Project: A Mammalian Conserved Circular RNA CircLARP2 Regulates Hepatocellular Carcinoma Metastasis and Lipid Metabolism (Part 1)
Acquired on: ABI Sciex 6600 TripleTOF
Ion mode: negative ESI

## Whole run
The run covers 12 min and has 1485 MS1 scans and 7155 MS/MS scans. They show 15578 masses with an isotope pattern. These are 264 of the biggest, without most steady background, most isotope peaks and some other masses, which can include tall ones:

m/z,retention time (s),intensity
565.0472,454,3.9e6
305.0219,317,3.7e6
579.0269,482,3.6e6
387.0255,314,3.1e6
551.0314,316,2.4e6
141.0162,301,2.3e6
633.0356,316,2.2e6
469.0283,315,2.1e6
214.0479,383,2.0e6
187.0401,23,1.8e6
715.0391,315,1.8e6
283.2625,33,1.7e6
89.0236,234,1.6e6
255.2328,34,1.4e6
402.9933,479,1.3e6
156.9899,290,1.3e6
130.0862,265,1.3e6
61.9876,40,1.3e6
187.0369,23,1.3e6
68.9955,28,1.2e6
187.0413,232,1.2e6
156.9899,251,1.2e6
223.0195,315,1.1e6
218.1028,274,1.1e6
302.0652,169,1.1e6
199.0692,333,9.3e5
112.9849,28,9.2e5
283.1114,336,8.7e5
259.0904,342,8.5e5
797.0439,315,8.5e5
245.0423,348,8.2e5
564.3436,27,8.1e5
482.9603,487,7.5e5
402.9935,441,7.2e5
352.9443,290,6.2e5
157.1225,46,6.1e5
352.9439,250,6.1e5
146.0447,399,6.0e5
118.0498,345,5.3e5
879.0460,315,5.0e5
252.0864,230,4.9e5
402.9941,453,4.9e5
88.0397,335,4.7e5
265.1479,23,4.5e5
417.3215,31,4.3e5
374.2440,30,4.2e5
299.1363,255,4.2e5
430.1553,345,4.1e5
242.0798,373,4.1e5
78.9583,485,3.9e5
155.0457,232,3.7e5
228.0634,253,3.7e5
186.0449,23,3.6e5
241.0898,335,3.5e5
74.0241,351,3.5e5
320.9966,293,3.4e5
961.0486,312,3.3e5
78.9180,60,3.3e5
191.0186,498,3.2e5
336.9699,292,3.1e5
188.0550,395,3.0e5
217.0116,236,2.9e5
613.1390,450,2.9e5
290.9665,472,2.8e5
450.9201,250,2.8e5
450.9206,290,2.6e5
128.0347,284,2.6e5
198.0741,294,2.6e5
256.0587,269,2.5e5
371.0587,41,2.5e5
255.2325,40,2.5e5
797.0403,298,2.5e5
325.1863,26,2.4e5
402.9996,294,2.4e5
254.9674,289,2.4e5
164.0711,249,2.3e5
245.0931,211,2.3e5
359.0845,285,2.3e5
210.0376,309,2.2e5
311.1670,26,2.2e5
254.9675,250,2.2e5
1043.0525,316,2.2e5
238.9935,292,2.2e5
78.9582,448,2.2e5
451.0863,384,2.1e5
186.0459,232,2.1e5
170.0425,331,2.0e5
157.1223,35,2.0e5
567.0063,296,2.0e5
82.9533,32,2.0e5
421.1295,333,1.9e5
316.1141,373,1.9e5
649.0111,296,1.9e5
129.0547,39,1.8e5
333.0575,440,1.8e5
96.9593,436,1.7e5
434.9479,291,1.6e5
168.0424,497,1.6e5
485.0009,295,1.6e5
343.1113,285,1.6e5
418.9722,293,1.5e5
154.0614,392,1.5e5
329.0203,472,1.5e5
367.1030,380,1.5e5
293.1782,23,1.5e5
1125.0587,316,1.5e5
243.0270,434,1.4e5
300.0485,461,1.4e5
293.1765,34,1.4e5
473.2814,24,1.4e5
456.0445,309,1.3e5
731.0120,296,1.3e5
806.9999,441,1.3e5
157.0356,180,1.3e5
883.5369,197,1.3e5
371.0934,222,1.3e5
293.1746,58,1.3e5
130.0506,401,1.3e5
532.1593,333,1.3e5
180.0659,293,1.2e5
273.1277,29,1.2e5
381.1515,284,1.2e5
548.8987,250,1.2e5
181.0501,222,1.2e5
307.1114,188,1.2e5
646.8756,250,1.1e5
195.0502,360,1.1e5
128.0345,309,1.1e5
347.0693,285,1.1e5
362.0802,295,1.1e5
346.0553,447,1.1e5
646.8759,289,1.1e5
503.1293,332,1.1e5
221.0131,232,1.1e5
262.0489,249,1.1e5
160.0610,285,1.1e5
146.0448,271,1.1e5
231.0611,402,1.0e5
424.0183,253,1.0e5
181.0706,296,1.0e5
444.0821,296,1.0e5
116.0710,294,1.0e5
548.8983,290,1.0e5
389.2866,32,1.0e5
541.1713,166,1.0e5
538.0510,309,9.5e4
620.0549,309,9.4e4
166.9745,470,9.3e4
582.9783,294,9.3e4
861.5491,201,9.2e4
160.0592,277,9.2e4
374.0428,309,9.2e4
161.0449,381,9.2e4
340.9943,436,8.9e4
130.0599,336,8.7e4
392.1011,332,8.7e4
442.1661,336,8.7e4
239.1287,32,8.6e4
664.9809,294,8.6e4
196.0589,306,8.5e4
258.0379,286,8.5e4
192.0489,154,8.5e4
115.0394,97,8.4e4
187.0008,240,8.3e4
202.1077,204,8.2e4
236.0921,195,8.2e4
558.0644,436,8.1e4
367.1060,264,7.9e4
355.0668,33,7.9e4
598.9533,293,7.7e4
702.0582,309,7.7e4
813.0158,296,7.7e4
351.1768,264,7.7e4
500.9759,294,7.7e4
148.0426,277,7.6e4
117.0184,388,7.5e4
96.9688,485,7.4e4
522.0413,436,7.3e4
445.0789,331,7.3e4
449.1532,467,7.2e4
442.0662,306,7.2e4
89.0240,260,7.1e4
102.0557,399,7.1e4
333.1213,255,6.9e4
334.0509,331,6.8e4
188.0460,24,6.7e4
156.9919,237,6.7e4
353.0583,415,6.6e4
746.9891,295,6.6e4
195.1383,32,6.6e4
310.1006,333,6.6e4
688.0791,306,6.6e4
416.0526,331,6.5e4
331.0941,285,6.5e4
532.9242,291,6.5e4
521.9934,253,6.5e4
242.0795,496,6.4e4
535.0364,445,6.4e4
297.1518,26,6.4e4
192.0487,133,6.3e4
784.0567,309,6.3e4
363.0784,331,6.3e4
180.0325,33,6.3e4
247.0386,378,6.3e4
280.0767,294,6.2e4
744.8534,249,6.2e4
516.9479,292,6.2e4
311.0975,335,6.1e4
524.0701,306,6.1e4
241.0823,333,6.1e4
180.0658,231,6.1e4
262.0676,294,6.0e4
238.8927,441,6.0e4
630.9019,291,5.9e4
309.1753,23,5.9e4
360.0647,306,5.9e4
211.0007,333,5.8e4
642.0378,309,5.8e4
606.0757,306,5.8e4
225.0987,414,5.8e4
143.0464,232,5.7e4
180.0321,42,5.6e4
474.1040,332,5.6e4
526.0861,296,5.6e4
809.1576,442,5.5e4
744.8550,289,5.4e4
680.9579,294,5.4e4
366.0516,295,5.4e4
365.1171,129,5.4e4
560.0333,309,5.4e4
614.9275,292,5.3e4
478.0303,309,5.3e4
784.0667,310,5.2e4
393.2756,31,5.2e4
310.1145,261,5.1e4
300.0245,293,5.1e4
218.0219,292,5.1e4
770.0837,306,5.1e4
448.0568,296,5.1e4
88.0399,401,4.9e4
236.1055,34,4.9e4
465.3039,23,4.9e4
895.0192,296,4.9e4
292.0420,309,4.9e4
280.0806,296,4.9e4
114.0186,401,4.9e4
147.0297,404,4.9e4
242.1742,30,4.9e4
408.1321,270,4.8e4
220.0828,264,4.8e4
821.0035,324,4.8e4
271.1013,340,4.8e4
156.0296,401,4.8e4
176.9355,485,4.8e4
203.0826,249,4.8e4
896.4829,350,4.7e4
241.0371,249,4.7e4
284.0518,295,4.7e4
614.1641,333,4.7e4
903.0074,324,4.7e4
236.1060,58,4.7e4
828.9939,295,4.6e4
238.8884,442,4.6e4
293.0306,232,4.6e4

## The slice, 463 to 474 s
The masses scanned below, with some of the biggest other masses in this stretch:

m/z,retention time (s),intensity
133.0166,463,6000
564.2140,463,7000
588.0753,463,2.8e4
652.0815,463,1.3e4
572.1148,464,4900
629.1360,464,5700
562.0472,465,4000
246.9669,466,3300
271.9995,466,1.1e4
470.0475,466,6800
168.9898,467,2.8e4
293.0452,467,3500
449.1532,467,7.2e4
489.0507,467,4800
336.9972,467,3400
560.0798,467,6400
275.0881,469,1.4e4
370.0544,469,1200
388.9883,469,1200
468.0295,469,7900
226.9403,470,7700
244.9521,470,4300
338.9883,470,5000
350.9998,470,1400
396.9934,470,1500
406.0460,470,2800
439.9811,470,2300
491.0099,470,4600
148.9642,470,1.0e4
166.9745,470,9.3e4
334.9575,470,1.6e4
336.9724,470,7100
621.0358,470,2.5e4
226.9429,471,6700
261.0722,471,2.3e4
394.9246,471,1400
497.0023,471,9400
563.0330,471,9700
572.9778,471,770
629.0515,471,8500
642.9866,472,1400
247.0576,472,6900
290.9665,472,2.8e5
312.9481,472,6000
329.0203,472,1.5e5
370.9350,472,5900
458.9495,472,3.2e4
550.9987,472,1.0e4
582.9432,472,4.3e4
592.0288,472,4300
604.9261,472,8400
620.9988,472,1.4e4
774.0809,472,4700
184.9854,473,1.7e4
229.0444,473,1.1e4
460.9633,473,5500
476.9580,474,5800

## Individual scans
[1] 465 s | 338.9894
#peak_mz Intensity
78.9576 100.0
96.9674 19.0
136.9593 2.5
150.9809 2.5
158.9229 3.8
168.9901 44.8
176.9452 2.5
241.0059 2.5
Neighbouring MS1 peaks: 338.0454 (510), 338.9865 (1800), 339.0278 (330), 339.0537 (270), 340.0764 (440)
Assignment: The ion is C6H13O12P2-. This scan alone may not settle the call.

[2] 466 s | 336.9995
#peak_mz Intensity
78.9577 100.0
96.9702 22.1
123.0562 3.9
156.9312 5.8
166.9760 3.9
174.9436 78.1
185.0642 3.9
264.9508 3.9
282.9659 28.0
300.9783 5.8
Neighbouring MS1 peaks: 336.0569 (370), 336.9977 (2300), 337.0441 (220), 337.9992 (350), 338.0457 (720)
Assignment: Reads as inorganic or metal-containing ion. (p = 0.80)

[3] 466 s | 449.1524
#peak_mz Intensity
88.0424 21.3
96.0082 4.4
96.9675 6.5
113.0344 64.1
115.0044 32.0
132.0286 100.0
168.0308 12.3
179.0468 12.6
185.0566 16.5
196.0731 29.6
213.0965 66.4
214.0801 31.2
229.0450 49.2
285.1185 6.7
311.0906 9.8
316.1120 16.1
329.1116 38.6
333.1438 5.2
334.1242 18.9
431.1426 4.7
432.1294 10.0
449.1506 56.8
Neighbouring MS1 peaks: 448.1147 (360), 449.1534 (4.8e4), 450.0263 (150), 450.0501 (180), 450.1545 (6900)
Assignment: Ion C16H25N4O11-, likely [M-H]- of C16H26N4O11; structure open. (p = 0.99).
Assigned peaks: 96.0082: C4H2NO2- | 113.0344: C4H5N2O2- | 115.0044: C4H3O4- | 168.0308: C7H6NO4- | 179.0468: C8H7N2O3- | 185.0566: C7H9N2O4- | 196.0731: C8H10N3O3- | 229.0450: C8H9N2O6- | 334.1242: C12H20N3O8- | 431.1426: C16H23N4O10- loss of H2O | 449.1506: precursor
Candidates for C16H26N4O11 [M-H]-, with the chance of each: 0.12 CC(=O)NC1C(NC(=O)CC(N)C(=O)NC(CC(=O)O)C(=O)O)OC(CO)C(O)C1O (in silico) | 0.88 none of these

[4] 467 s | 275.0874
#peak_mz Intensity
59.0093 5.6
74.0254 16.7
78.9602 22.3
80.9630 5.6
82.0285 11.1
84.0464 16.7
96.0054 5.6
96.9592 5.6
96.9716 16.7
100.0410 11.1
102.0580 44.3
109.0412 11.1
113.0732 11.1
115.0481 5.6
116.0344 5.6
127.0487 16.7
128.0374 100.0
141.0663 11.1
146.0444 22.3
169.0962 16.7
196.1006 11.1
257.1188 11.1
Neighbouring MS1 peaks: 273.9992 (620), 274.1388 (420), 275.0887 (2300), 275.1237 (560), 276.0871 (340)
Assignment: The ion is C10H15N2O7-. This scan alone may not settle the call.

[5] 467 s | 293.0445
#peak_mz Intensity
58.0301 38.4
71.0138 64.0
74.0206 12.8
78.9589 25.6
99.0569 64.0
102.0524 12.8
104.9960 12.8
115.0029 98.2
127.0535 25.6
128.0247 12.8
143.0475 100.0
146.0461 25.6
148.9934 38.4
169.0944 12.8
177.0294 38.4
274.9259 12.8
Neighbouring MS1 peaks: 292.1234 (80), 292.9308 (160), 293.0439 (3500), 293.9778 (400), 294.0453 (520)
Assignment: The ion is C9H13N2O7S-. (p = 0.99). Likely class: Carboxylic acids and derivatives.
Assigned peaks: 58.0301: C2H4NO- | 71.0138: C3H3O2- | 99.0569: C4H7N2O- | 115.0029: C4H3O4- | 146.0461: C5H8NO4- | 177.0294: C8H5N2O3-

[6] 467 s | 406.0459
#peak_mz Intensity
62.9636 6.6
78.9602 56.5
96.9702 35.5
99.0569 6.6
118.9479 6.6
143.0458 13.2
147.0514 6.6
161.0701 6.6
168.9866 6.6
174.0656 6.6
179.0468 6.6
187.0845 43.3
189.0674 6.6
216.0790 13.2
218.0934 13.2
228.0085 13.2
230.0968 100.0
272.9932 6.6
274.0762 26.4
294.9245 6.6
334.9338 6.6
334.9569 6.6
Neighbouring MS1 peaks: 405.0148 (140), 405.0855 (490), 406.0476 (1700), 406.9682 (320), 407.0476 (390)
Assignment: Small ions: 143.0458 C5H7N2O3-, 99.0569 C4H7N2O-.

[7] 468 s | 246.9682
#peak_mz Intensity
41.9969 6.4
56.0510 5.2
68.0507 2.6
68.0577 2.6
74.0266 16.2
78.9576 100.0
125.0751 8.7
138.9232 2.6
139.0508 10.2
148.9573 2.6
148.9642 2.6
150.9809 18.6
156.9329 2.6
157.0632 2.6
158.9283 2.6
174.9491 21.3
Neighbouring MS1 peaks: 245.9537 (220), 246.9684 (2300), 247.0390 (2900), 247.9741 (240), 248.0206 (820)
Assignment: Tentative composition C4H8O8PS-. The spectrum may be mixed.

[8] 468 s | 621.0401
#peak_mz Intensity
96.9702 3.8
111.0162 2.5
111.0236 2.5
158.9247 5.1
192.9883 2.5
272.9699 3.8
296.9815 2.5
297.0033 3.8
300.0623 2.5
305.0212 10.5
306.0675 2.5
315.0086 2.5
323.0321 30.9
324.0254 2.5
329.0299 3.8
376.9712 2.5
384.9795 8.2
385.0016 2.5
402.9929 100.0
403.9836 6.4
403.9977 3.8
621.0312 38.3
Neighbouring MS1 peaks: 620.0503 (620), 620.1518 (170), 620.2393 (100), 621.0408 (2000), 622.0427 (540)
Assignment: Ion C17H23N2O19P2-, likely [M-H]- of C17H24N2O19P2; structure open. (p = 0.87). Likely class: Pyrimidine nucleotides.
Candidates for C17H24N2O19P2 [M-H]-, with the chance of each: 0.11 CC(=O)OC1C(O)C(OP(=O)(O)OP(=O)(O)OCC2OC(n3ccc(=O)[nH]c3=O)C(O)C2O)OC(C(=O)O)C1O (in silico) | 0.05 CC(=O)OC1C(C(=O)O)OC(OP(=O)(O)OP(=O)(O)OCC2OC(n3ccc(=O)[nH]c3=O)C(O)C2O)C(O)C1O (in silico) | 0.03 CC(=O)OC1C(OP(=O)(O)OP(=O)(O)OCC2OC(n3ccc(=O)[nH]c3=O)C(O)C2O)OC(C(=O)O)C(O)C1O (in silico) | 0.81 none of these

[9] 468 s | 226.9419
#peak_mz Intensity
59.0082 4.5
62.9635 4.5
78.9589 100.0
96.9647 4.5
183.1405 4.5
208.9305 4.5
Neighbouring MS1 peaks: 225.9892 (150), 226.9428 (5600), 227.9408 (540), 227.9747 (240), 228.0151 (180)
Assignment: Reads as inorganic or metal-containing ion. (p = 0.80)

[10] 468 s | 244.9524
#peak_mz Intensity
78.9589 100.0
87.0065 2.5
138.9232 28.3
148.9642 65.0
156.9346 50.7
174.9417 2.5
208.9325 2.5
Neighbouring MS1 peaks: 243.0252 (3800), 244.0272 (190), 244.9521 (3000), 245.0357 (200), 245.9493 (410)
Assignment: Reads as inorganic or metal-containing ion. (p = 0.80)

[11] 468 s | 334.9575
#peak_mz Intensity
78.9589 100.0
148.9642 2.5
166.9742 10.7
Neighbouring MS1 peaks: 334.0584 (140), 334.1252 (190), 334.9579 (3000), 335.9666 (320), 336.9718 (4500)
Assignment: Tentative composition C6H9O12P2-. (p = 0.86).
Assigned peaks: 78.9589: O3P- | 166.9742: C3H4O6P-
Candidates for C3H5O6P [2M-H]-, with the chance of each: 0.28 Phosphoenolpyruvate, C=C(OP(=O)(O)O)C(=O)O | 0.05 O=P12OC(CO)C(O)(O1)O2 | 0.04 (1-hydroxy-3-oxoprop-1-en-2-yl) dihydrogen phosphate, O=CC(=CO)OP(=O)(O)O | 0.03 CC1(O)OP2(=O)OC1(O)O2 | 0.60 none of these

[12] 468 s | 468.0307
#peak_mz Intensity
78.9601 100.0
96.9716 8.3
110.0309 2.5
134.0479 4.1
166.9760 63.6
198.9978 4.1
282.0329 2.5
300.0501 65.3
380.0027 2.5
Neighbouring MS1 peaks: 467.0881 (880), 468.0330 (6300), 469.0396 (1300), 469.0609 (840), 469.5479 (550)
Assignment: Reads as inorganic or metal-containing ion. (p = 0.80)

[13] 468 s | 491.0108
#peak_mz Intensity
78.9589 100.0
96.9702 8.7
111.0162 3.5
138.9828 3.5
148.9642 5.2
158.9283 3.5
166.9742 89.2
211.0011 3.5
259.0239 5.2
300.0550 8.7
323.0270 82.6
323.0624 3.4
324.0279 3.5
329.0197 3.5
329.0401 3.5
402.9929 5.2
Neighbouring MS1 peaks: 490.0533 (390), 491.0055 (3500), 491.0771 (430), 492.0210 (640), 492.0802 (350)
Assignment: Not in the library, but it fragments like UDP-xylose (O=c1ccn(C2OC(COP(=O)(O)OP(=O)(O)OC3OCC(O)C(O)C3O)C(O)C2O)c(=O)[nH]1) offset by -44.0262 = -C2H4O. Likely C12H18N2O15P2, observed as [M-H]-. Treat the relationship as a lead only.
Assigned peaks: 78.9589: O3P- | 96.9702: H2O4P- | 148.9642: C3H2O5P- | 166.9742: C3H4O6P- | 211.0011: C5H8O7P-

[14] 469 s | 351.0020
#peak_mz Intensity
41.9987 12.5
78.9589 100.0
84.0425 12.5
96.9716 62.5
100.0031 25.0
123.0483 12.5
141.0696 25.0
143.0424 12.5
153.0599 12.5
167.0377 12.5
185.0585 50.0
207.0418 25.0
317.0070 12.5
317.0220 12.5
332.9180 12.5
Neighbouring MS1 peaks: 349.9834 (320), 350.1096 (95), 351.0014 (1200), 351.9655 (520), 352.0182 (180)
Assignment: Ion C8H13N2NaO8PS-, likely [M+Na-2H]- of C8H15N2O8PS; structure open. (p = 0.79). Likely class: Carboxylic acids and derivatives. This ion alone may not settle the call.
Assigned peaks: 41.9987: CNO- | 78.9589: O3P- | 84.0425: C2H7NNaO- | 100.0031: C3H2NO3- | 123.0483: C4H11O2S- | 143.0424: C3H8N2NaO3- | 153.0599: C5H13O3S-

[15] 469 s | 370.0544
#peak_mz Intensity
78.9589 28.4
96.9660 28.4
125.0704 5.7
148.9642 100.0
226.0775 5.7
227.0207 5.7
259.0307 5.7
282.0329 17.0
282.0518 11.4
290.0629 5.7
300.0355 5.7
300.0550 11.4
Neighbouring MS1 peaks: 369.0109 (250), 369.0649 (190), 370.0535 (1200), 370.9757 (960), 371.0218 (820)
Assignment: Reads as inorganic or metal-containing ion. (p = 0.80)

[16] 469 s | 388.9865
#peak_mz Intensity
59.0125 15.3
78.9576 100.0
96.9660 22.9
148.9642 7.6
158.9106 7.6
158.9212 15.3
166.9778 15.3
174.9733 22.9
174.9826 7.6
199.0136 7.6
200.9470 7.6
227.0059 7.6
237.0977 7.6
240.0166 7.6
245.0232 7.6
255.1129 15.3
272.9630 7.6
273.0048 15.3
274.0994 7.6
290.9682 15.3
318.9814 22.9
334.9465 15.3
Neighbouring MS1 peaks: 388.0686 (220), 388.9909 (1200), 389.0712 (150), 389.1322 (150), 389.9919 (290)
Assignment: Reads as inorganic or metal-containing ion. (p = 0.65)

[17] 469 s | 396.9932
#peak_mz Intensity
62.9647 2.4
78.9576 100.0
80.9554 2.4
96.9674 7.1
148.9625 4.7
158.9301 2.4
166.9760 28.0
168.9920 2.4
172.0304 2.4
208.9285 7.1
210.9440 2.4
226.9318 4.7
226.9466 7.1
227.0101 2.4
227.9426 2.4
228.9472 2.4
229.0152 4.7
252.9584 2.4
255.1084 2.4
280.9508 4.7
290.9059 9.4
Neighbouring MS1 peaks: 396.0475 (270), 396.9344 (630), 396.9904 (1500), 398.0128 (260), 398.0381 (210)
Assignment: Reads as inorganic or metal-containing ion. (p = 0.80)

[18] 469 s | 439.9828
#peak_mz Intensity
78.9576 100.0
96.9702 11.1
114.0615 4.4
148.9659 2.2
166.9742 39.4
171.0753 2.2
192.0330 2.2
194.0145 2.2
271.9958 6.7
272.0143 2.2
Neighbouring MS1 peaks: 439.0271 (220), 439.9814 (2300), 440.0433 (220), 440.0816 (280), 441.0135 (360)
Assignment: Reads as inorganic or metal-containing ion. (p = 0.80)

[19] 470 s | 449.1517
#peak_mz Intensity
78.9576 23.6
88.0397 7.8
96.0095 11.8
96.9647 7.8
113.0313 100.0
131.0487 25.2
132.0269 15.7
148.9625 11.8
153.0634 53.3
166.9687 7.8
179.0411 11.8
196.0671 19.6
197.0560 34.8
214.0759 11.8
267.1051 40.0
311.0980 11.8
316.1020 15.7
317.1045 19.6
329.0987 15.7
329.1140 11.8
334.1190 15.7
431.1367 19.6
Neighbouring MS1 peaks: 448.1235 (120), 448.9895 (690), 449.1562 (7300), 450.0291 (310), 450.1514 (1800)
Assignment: The ion is C16H25N4O11-. This scan alone may not settle the call.

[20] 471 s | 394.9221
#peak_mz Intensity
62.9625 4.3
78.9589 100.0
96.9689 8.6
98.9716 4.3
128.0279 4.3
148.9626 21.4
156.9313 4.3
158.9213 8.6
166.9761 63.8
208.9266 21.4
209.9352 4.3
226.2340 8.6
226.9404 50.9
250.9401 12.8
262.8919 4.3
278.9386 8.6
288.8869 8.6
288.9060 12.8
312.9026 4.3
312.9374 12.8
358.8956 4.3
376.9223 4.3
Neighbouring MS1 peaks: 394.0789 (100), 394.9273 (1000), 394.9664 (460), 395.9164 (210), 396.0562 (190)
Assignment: Reads as inorganic or metal-containing ion. (p = 0.80)

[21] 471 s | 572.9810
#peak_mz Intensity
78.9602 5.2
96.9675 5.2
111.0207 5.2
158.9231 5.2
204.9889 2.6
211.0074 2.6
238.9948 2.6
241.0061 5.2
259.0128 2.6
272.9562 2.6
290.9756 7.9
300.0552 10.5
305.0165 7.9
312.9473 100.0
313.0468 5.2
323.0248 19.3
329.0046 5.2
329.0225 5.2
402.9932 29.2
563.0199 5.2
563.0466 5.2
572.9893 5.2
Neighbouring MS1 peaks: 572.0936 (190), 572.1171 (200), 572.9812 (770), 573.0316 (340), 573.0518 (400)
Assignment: Ion C11H21NaO19P3-, likely [M+Na-2H]- of C11H23O19P3; structure open. (p = 0.85) Likely class: Organooxygen compounds. This ion alone may not settle the call. The spectrum may be mixed.
Assigned peaks: 312.9473: C5H8NaO10P2-

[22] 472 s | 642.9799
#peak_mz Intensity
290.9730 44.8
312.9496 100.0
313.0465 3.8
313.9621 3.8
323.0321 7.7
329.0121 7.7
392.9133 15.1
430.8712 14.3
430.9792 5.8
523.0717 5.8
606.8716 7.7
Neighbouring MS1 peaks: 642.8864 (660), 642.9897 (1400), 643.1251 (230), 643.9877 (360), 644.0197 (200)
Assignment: Reads as inorganic or metal-containing ion. (p = 0.65)

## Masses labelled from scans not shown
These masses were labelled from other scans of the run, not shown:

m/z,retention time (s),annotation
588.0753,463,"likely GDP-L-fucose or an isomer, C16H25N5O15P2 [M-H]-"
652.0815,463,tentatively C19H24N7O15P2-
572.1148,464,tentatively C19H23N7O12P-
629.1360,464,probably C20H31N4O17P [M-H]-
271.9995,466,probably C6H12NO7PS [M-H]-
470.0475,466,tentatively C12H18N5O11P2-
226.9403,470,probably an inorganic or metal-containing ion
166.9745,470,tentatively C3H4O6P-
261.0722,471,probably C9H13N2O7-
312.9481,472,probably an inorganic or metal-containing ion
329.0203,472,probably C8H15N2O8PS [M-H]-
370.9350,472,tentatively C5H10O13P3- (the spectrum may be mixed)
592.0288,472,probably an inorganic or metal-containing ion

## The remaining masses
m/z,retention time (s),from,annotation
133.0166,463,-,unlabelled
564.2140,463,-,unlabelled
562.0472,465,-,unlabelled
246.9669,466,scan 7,tentatively C4H8O8PS- (the spectrum may be mixed)
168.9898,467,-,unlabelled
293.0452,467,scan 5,C9H13N2O7S-
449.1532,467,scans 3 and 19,probably C16H26N4O11 [M-H]-
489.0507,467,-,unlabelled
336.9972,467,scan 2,probably an inorganic or metal-containing ion
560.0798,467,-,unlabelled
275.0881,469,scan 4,probably C10H15N2O7-
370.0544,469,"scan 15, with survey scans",probably an isotope peak of 368.0596
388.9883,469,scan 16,probably an inorganic or metal-containing ion
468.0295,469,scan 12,probably an inorganic or metal-containing ion
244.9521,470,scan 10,probably an inorganic or metal-containing ion
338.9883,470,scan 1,probably C6H13O12P2-
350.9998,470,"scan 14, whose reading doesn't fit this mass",unlabelled
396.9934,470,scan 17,probably an inorganic or metal-containing ion
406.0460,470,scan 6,unlabelled
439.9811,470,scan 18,probably an inorganic or metal-containing ion
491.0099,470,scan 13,probably C12H18N2O15P2 [M-H]-
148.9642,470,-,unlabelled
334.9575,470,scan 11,tentatively C6H9O12P2-
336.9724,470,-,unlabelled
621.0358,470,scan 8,probably C17H24N2O19P2 [M-H]-
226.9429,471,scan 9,probably an inorganic or metal-containing ion
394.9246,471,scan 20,probably an inorganic or metal-containing ion
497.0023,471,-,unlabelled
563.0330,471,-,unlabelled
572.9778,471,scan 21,probably C11H23O19P3 [M+Na-2H]- (the spectrum may be mixed)
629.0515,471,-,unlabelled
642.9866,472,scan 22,probably an inorganic or metal-containing ion
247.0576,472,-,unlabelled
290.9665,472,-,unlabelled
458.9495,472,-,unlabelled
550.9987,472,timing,probably [M-H]- of the molecule that gives 572.9778 (C11H23O19P3)
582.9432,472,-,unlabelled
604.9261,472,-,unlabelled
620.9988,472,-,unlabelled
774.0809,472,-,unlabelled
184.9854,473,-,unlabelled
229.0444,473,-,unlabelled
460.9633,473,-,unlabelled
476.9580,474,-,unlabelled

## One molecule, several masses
- At 471 s, 2 masses probably come from one molecule, C11H23O19P3: 572.9778 [M+Na-2H]- and 550.9987 [M-H]-.